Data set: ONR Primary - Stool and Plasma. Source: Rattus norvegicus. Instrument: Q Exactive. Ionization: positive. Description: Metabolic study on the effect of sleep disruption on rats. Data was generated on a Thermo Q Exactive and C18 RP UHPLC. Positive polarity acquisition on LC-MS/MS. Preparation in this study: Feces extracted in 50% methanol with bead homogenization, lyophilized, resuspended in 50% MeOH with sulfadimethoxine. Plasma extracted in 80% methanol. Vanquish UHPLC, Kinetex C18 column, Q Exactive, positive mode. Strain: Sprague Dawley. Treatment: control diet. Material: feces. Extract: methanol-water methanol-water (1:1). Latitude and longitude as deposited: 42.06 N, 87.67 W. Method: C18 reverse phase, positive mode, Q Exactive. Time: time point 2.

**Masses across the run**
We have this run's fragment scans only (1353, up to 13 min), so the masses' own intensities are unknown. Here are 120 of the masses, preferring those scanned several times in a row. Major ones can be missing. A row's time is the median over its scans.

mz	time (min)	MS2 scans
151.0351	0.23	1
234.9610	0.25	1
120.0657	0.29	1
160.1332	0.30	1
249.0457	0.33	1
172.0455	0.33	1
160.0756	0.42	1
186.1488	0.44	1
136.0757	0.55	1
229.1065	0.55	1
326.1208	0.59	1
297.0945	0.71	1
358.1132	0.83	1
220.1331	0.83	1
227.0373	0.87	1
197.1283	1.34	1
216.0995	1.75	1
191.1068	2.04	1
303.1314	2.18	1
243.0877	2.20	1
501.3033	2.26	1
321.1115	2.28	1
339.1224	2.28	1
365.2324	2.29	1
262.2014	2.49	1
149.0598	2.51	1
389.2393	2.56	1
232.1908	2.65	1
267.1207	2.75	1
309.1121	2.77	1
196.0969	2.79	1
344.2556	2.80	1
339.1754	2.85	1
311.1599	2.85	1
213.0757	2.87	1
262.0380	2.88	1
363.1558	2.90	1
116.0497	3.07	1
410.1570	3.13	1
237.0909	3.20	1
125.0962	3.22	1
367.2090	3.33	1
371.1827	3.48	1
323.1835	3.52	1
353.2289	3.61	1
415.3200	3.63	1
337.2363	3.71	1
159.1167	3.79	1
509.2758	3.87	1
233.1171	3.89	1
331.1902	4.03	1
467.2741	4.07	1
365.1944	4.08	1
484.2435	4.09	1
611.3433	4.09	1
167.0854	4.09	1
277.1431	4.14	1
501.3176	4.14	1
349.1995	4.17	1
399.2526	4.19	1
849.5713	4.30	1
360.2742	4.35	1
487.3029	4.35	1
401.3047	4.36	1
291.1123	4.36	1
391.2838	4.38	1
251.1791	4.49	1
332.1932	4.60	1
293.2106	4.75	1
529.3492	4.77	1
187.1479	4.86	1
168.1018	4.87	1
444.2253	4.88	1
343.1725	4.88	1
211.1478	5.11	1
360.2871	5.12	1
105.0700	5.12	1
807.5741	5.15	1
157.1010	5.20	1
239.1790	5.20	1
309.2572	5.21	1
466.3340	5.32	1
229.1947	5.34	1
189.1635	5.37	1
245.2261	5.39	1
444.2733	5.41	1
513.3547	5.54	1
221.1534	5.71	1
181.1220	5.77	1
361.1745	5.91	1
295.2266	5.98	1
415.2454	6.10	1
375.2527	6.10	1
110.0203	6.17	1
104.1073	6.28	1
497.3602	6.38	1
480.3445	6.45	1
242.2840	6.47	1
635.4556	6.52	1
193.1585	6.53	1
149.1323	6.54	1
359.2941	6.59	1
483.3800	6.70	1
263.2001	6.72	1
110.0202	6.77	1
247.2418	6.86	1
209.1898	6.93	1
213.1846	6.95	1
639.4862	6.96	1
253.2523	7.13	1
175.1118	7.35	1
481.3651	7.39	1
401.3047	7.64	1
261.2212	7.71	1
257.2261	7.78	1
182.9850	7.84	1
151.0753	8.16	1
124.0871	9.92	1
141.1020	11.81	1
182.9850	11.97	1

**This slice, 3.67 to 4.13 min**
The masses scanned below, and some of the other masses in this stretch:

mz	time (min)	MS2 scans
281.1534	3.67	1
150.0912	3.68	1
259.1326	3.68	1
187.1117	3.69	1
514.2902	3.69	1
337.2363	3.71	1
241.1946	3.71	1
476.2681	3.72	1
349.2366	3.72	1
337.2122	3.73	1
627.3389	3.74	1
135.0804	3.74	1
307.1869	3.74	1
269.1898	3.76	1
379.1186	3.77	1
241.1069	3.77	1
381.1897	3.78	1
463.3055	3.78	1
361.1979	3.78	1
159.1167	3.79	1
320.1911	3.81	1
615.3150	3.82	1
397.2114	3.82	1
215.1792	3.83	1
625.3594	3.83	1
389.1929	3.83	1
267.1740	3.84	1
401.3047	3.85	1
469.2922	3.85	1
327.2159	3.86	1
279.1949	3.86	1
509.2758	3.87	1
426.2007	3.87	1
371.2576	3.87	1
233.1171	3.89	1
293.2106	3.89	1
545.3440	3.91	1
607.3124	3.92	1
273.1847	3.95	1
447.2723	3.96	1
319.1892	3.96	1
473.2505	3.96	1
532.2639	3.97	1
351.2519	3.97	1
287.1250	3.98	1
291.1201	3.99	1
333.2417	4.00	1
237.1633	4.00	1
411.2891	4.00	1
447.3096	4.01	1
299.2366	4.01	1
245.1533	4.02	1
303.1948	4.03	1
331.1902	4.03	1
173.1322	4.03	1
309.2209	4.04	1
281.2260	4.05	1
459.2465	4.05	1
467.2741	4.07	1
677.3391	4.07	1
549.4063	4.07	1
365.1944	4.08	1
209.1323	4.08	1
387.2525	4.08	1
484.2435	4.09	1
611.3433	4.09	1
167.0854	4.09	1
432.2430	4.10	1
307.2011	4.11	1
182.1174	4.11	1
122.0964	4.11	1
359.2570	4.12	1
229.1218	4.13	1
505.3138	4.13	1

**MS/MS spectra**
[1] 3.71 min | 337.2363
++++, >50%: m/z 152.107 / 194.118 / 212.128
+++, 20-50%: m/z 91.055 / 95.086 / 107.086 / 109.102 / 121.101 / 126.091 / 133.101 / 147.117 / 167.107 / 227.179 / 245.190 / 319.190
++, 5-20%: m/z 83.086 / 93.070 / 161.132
C20H33O4+; most likely C20H32O4 as [M+H]+. No structure assigned. A better scan would help confirm this. (p = 0.72)

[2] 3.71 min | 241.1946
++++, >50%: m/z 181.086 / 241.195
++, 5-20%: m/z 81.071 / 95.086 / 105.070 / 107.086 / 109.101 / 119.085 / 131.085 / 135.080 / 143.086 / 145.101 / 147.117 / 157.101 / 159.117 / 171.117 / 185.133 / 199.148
Assigned ions: 185.133 C14H17+, 171.117 C13H15+. Tentative composition C18H25+. (p = 0.76).
Chance of each structure:
- 19 norandrosterone, CC12CCC3C4CCC(O)CC4CCC3C1CCC2=O as [M+H-2H2O]+ 0.28
- CC1=C2CCC3C4=C(CCC3C2CC1)CC(O)CC4 as [M+H-H2O]+ 0.08
- C=C1C=C2CCCC3CC=CC4(C1C4(C)C)C23C as [M+H]+ 0.03
- CC12CCC3C4=C(CCCC4)CCC3C1CCC2=O as [M+H-H2O]+ 0.03
- none of these 0.58

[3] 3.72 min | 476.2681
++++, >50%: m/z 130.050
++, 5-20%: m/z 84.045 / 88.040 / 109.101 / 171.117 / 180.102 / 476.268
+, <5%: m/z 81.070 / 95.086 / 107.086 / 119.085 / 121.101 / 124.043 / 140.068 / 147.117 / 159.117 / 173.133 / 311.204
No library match. Ranked ion formulas (unconfirmed): C23H42NO7S+ 0.09. Small ions: 171.117 C13H15+, 130.050 C5H8NO3+, 109.101 C8H13+, 88.040 C3H6NO2+, 84.045 C4H6NO+.

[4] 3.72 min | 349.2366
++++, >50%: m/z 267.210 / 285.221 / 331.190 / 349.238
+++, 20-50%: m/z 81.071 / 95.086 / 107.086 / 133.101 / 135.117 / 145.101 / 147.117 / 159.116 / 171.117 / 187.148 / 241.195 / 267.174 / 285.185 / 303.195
Peaks explained: 285.221 C20H29O+, 267.210 C20H27+, 187.148 C14H19+. Ion formula C21H33O4+; adduct and structure open. (p = 1.00)

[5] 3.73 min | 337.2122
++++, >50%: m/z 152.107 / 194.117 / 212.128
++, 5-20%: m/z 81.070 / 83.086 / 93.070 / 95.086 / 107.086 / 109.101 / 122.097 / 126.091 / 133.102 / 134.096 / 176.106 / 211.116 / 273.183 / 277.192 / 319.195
Tentative composition C21H30NaO2+. Another ion of the same compound would help confirm this. Some main peaks are unassigned, so the spectrum may be mixed.

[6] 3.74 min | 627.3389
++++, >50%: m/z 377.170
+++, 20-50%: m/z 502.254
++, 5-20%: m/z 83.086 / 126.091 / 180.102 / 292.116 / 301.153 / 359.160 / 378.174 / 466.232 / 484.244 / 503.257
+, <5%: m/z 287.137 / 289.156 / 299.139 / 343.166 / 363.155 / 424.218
Fragments: 502.254 C26H36N3O7+, 377.170 C19H25N2O6+. Tentative composition C33H47N4O8+. (p = 0.63)

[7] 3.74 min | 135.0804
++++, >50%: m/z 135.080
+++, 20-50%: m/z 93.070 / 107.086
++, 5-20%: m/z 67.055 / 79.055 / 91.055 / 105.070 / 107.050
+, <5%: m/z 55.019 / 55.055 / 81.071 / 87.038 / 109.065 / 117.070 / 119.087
Peaks explained: 107.086 C8H11+, 93.070 C7H9+, 91.055 C7H7+, 79.055 C6H7+. Ion formula C9H11O+; adduct and structure open. (p = 1.00)

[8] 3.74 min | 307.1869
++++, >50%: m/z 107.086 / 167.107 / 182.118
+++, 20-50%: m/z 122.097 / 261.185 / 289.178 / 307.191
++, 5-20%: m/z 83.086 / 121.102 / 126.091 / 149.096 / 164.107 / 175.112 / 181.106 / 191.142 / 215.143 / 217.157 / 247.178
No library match. Ranked ion formulas (unconfirmed): C13H27N2O6+ 0.15. Small ions: 126.091 C7H12NO+, 121.102 C9H13+, 107.086 C8H11+, 83.086 C6H11+.

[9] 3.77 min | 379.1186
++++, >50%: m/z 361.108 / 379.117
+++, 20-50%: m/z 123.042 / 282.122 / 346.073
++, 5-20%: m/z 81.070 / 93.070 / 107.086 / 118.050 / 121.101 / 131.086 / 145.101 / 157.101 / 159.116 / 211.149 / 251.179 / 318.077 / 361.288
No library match. Ranked ion formulas (unconfirmed): C17H24NaO6S+ 0.54. The first would be C17H24O6S as [M+Na]+. Under C17H24NaO6S+: peaks explained: 361.108 C17H22NaO5S+, 123.042 C5H8NaO2+, 107.086 C8H11+, 81.070 C6H9+.

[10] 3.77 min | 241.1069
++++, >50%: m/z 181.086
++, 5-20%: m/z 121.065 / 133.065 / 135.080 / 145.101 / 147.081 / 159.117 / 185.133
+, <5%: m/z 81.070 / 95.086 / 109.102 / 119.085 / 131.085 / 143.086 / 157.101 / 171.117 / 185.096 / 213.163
Fragment formulas: 181.086 C10H13O3+, 147.081 C10H11O+. C12H17O5+; most likely C12H16O5 as [M+H]+. No structure assigned. (p = 0.90)

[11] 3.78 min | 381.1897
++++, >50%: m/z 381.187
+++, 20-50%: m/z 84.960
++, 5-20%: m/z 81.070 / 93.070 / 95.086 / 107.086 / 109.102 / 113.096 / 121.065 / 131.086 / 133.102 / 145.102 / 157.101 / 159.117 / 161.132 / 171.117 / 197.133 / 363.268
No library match. No formula scored well. Small ions: 157.101 C12H13+, 121.065 C8H9O+, 109.102 C8H13+, 107.086 C8H11+, 93.070 C7H9+.

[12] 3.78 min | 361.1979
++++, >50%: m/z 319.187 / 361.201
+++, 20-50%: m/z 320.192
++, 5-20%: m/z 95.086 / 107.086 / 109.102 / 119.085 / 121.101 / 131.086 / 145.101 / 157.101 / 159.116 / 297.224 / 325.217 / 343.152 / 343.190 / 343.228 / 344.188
Fragment formulas: 157.101 C12H13+, 145.101 C11H13+, 121.101 C9H13+, 119.085 C9H11+, 109.102 C8H13+, 95.086 C7H11+. C19H30NaO5+; most likely C19H30O5 as [M+Na]+. No structure assigned.

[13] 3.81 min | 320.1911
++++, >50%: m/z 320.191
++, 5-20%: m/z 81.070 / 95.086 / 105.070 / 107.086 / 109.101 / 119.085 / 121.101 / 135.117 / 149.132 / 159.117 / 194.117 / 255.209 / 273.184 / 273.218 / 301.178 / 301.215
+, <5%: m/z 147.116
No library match. No formula scored well. Small ions: 119.085 C9H11+, 107.086 C8H11+, 105.070 C8H9+, 95.086 C7H11+, 81.070 C6H9+.

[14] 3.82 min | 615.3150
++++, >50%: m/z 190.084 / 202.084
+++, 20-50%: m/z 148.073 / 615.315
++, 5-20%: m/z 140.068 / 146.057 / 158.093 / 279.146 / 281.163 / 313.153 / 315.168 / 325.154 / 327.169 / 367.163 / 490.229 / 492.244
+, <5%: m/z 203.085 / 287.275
Peaks explained: 313.153 C16H22N2NaO3+, 202.084 C10H13NNaO2+, 190.084 C9H13NNaO2+, 148.073 C7H11NNaO+. Tentatively Urobilinogen, CCC1=C(C)C(Cc2[nH]c(Cc3[nH]c(CC4NC(=O)C(C)=C4CC)c(C)c3CCC(=O)O)c(CCC(=O)O)c2C)NC1=O (C33H44N4O6, [M+Na]+). (p = 0.67). Likely class: Tetrapyrroles and derivatives.
Chance of each structure for C33H44N4O6 [M+Na]+:
- Urobilinogen, CCC1=C(C)C(Cc2[nH]c(Cc3[nH]c(CC4NC(=O)C(C)=C4CC)c(C)c3CCC(=O)O)c(CCC(=O)O)c2C)NC1=O 0.67
- CCC1=C(C)C(Cc2[nH]c(Cc3[nH]c(CC4NC(=O)C(CC)=C4C)c(C)c3CCC(=O)O)c(CCC(=O)O)c2C)NC1=O 0.08
- none of these 0.25

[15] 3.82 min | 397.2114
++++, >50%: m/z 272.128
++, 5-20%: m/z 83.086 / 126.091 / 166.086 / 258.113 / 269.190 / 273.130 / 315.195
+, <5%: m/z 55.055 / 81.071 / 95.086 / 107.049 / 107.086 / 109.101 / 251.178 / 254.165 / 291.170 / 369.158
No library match. Ranked ion formulas (unconfirmed): C23H29N2O4+ 0.48. Small ions: 126.091 C7H12NO+, 83.086 C6H11+.

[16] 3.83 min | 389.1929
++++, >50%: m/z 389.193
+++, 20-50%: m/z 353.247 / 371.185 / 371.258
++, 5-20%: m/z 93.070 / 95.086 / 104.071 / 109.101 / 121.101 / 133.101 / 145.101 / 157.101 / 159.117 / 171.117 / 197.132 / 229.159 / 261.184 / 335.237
Peaks explained: 197.132 C15H17+, 171.117 C13H15+, 159.117 C12H15+, 157.101 C12H13+, 121.101 C9H13+, 95.086 C7H11+. C20H30NaO6+; most likely C20H30O6 as [M+Na]+. No structure assigned. (p = 0.86)

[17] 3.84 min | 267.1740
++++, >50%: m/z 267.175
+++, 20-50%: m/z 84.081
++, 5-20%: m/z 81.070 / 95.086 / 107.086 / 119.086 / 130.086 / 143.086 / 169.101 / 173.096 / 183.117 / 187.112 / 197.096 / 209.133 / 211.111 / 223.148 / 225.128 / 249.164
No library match. No formula scored well. Losses from the precursor: H2O to 249.164, C3H6 to 225.128, C4H8 to 211.111. Small ions: 173.096 C12H13O+, 169.101 C13H13+, 143.086 C11H11+, 119.086 C9H11+, 95.086 C7H11+.

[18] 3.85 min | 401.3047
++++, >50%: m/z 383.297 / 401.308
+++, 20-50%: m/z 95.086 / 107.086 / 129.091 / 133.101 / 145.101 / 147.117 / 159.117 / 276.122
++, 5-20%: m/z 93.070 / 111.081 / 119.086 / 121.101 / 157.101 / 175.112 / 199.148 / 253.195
Fragment formulas: 145.101 C11H13+, 133.101 C10H13+, 129.091 C7H13O2+, 95.086 C7H11+. Ion formula C26H41O3+; adduct and structure open. (p = 1.00) Likely class: Steroids and steroid derivatives.

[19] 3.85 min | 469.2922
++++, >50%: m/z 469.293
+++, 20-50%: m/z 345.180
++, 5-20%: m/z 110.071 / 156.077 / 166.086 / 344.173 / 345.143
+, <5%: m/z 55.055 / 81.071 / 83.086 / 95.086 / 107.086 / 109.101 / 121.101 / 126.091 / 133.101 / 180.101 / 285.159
Ion formula C27H42NaO5+; adduct and structure open. Another ion of the same compound would help confirm this.

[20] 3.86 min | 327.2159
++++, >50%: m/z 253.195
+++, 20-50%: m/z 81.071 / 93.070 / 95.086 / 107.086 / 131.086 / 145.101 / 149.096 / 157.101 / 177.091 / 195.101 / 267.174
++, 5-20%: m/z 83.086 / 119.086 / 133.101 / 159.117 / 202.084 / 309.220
Tentative composition C18H31O5+. This spectrum alone may not be enough to confirm it. (p = 0.54)

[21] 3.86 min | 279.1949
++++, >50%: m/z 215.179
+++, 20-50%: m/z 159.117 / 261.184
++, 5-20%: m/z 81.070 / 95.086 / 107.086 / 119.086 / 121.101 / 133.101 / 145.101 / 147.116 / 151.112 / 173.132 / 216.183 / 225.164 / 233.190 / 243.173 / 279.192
Peaks explained: 261.184 C17H25O2+, 233.190 C16H25O+, 215.179 C16H23+, 159.117 C12H15+, 133.101 C10H13+, 121.101 C9H13+. C17H27O3+; most likely C17H26O3 as [M+H]+. No structure assigned. (p = 0.75)

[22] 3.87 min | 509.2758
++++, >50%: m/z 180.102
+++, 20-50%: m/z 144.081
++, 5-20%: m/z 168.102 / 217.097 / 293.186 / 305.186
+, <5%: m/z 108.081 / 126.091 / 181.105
Tentative composition C28H37N4O5+. Another ion of the same compound would help confirm this. (p = 0.58)

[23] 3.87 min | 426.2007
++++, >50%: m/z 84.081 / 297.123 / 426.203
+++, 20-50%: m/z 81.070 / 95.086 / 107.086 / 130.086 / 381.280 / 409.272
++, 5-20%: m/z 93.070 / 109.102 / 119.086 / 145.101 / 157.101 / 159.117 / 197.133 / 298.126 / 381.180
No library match. No formula scored well. Losses from the precursor: CH3NO to 381.180. Small ions: 130.086 C6H12NO2+, 107.086 C8H11+, 95.086 C7H11+, 84.081 C5H10N+, 81.070 C6H9+.

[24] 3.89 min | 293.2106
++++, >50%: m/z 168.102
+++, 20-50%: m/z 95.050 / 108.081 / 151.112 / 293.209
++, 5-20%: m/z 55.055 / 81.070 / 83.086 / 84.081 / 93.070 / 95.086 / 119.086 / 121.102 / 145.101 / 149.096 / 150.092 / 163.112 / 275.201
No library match. No formula scored well. Losses from the precursor: H2O to 275.201. Small ions: 151.112 C10H15O+, 119.086 C9H11+, 95.086 C7H11+, 95.050 C6H7O+, 93.070 C7H9+.

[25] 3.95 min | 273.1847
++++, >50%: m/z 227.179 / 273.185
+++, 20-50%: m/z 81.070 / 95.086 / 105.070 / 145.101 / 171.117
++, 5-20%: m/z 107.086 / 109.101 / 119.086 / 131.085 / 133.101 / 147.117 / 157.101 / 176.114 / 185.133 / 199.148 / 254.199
Assigned ions: 227.179 C17H23+, 171.117 C13H15+, 145.101 C11H13+. Ion formula C18H25O2+; adduct and structure open. (p = 1.00)

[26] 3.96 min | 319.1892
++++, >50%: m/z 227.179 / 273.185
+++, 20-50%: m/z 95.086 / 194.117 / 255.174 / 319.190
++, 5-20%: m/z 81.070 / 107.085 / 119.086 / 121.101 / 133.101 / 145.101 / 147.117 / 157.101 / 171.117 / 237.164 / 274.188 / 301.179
Fragment formulas: 273.185 C18H25O2+, 255.174 C18H23O+, 227.179 C17H23+. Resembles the [M+H]+ spectrum of Gibberellin A12 (C=C1CC23CC1CCC2C1(C)CCCC(C)(C(=O)O)C1C3C(=O)O, m/z 333.2060); the precursor differs by -CH2. Likely C19H26O4, observed as [M+H]+. The link is tentative.

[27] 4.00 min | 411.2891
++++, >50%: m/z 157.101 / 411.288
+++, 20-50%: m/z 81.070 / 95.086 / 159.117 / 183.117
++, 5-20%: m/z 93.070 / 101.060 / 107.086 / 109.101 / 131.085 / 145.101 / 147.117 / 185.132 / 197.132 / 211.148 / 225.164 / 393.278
Assigned product ions: 183.117 C14H15+, 159.117 C12H15+, 157.101 C12H13+, 81.070 C6H9+. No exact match. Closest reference: Iloprost, CC#CCC(C)C(O)C=CC1C(O)CC2CC(=CCCCC(=O)O)CC21 ([M+H-H2O]+ 343.2268), shifted by +68.0626 (+C5H8). Ion formula C27H39O3+. The scaffold is a hypothesis.

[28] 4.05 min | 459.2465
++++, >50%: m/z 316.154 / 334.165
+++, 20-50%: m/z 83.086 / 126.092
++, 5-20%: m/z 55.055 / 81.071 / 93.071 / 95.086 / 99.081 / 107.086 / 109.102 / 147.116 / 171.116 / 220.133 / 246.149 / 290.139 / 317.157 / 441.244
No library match. No formula scored well. Small ions: 126.092 C7H12NO+, 107.086 C8H11+, 99.081 C6H11O+, 95.086 C7H11+, 83.086 C6H11+.

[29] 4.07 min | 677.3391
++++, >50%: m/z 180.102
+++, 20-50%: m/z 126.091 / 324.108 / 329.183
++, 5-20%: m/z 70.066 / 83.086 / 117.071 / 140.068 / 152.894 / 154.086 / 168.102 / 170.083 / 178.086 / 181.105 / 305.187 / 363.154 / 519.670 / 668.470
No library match. No formula scored well. Small ions: 126.091 C7H12NO+, 83.086 C6H11+.

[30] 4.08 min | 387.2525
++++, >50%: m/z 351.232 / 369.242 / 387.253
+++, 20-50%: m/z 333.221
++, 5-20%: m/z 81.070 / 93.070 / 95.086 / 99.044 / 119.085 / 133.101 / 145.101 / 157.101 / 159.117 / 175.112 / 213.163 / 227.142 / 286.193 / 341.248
Assigned product ions: 369.242 C24H33O3+, 351.232 C24H31O2+, 333.221 C24H29O+. Level 3: related to the [M+H-H2O]+ ion of Gitoxigenin, CC12CCC(O)CC1CCC1C2CCC2(C)C(C3=CC(=O)OC3)C(O)CC12O, with +CH2 (+14.0157 Da). That gives C24H35O4+. The scaffold is a hypothesis.

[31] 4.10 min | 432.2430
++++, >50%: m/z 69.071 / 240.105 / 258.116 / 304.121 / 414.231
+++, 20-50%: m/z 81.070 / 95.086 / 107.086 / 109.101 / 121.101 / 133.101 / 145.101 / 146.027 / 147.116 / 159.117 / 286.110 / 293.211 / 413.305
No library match. No formula scored well. Small ions: 159.117 C12H15+, 109.101 C8H13+, 107.086 C8H11+, 95.086 C7H11+, 81.070 C6H9+.

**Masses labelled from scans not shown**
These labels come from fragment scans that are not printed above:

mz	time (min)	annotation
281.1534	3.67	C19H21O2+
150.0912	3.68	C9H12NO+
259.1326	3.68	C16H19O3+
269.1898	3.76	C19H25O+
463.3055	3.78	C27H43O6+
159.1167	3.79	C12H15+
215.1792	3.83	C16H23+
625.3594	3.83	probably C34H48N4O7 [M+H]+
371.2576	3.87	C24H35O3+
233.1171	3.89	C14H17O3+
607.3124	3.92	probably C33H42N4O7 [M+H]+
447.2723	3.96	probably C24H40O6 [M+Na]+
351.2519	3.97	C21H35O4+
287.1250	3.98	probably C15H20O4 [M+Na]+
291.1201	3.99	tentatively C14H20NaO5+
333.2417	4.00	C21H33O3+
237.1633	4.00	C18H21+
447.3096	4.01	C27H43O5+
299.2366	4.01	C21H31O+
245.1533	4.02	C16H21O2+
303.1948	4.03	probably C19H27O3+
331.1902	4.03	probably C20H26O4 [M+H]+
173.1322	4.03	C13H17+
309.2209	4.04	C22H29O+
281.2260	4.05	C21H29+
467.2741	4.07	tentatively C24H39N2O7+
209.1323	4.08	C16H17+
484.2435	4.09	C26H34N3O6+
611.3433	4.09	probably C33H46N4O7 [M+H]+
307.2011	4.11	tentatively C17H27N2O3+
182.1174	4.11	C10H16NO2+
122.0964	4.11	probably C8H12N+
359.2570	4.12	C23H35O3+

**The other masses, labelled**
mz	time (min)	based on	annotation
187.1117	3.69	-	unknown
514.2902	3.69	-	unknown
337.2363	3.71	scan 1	probably C20H32O4 [M+H]+
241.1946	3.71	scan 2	tentatively C18H25+
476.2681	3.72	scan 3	unknown
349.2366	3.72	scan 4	C21H33O4+
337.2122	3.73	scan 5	tentatively C21H30NaO2+ (the spectrum may be mixed)
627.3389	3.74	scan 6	tentatively C33H47N4O8+
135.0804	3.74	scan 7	C9H11O+
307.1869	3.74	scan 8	unknown
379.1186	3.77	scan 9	unknown
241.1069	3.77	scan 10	probably C12H16O5 [M+H]+
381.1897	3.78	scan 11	unknown
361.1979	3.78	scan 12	probably C19H30O5 [M+Na]+
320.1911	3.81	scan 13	unknown
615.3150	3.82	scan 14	tentatively Urobilinogen, C33H44N4O6 [M+Na]+
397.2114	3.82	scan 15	unknown
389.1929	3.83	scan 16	probably C20H30O6 [M+Na]+
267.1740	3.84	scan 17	unknown
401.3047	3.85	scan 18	C26H41O3+
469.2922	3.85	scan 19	probably C27H42NaO5+
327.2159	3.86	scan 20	tentatively C18H31O5+
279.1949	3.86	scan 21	probably C17H26O3 [M+H]+
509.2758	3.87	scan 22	tentatively C28H37N4O5+
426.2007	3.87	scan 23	unknown
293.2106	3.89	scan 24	unknown
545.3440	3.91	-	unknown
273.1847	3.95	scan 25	C18H25O2+
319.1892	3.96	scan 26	probably C19H26O4 [M+H]+
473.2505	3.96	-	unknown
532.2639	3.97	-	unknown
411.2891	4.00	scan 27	C27H39O3+
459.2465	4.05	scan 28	unknown
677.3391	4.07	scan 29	unknown
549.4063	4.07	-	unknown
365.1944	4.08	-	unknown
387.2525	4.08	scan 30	C24H35O4+
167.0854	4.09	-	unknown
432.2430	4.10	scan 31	unknown
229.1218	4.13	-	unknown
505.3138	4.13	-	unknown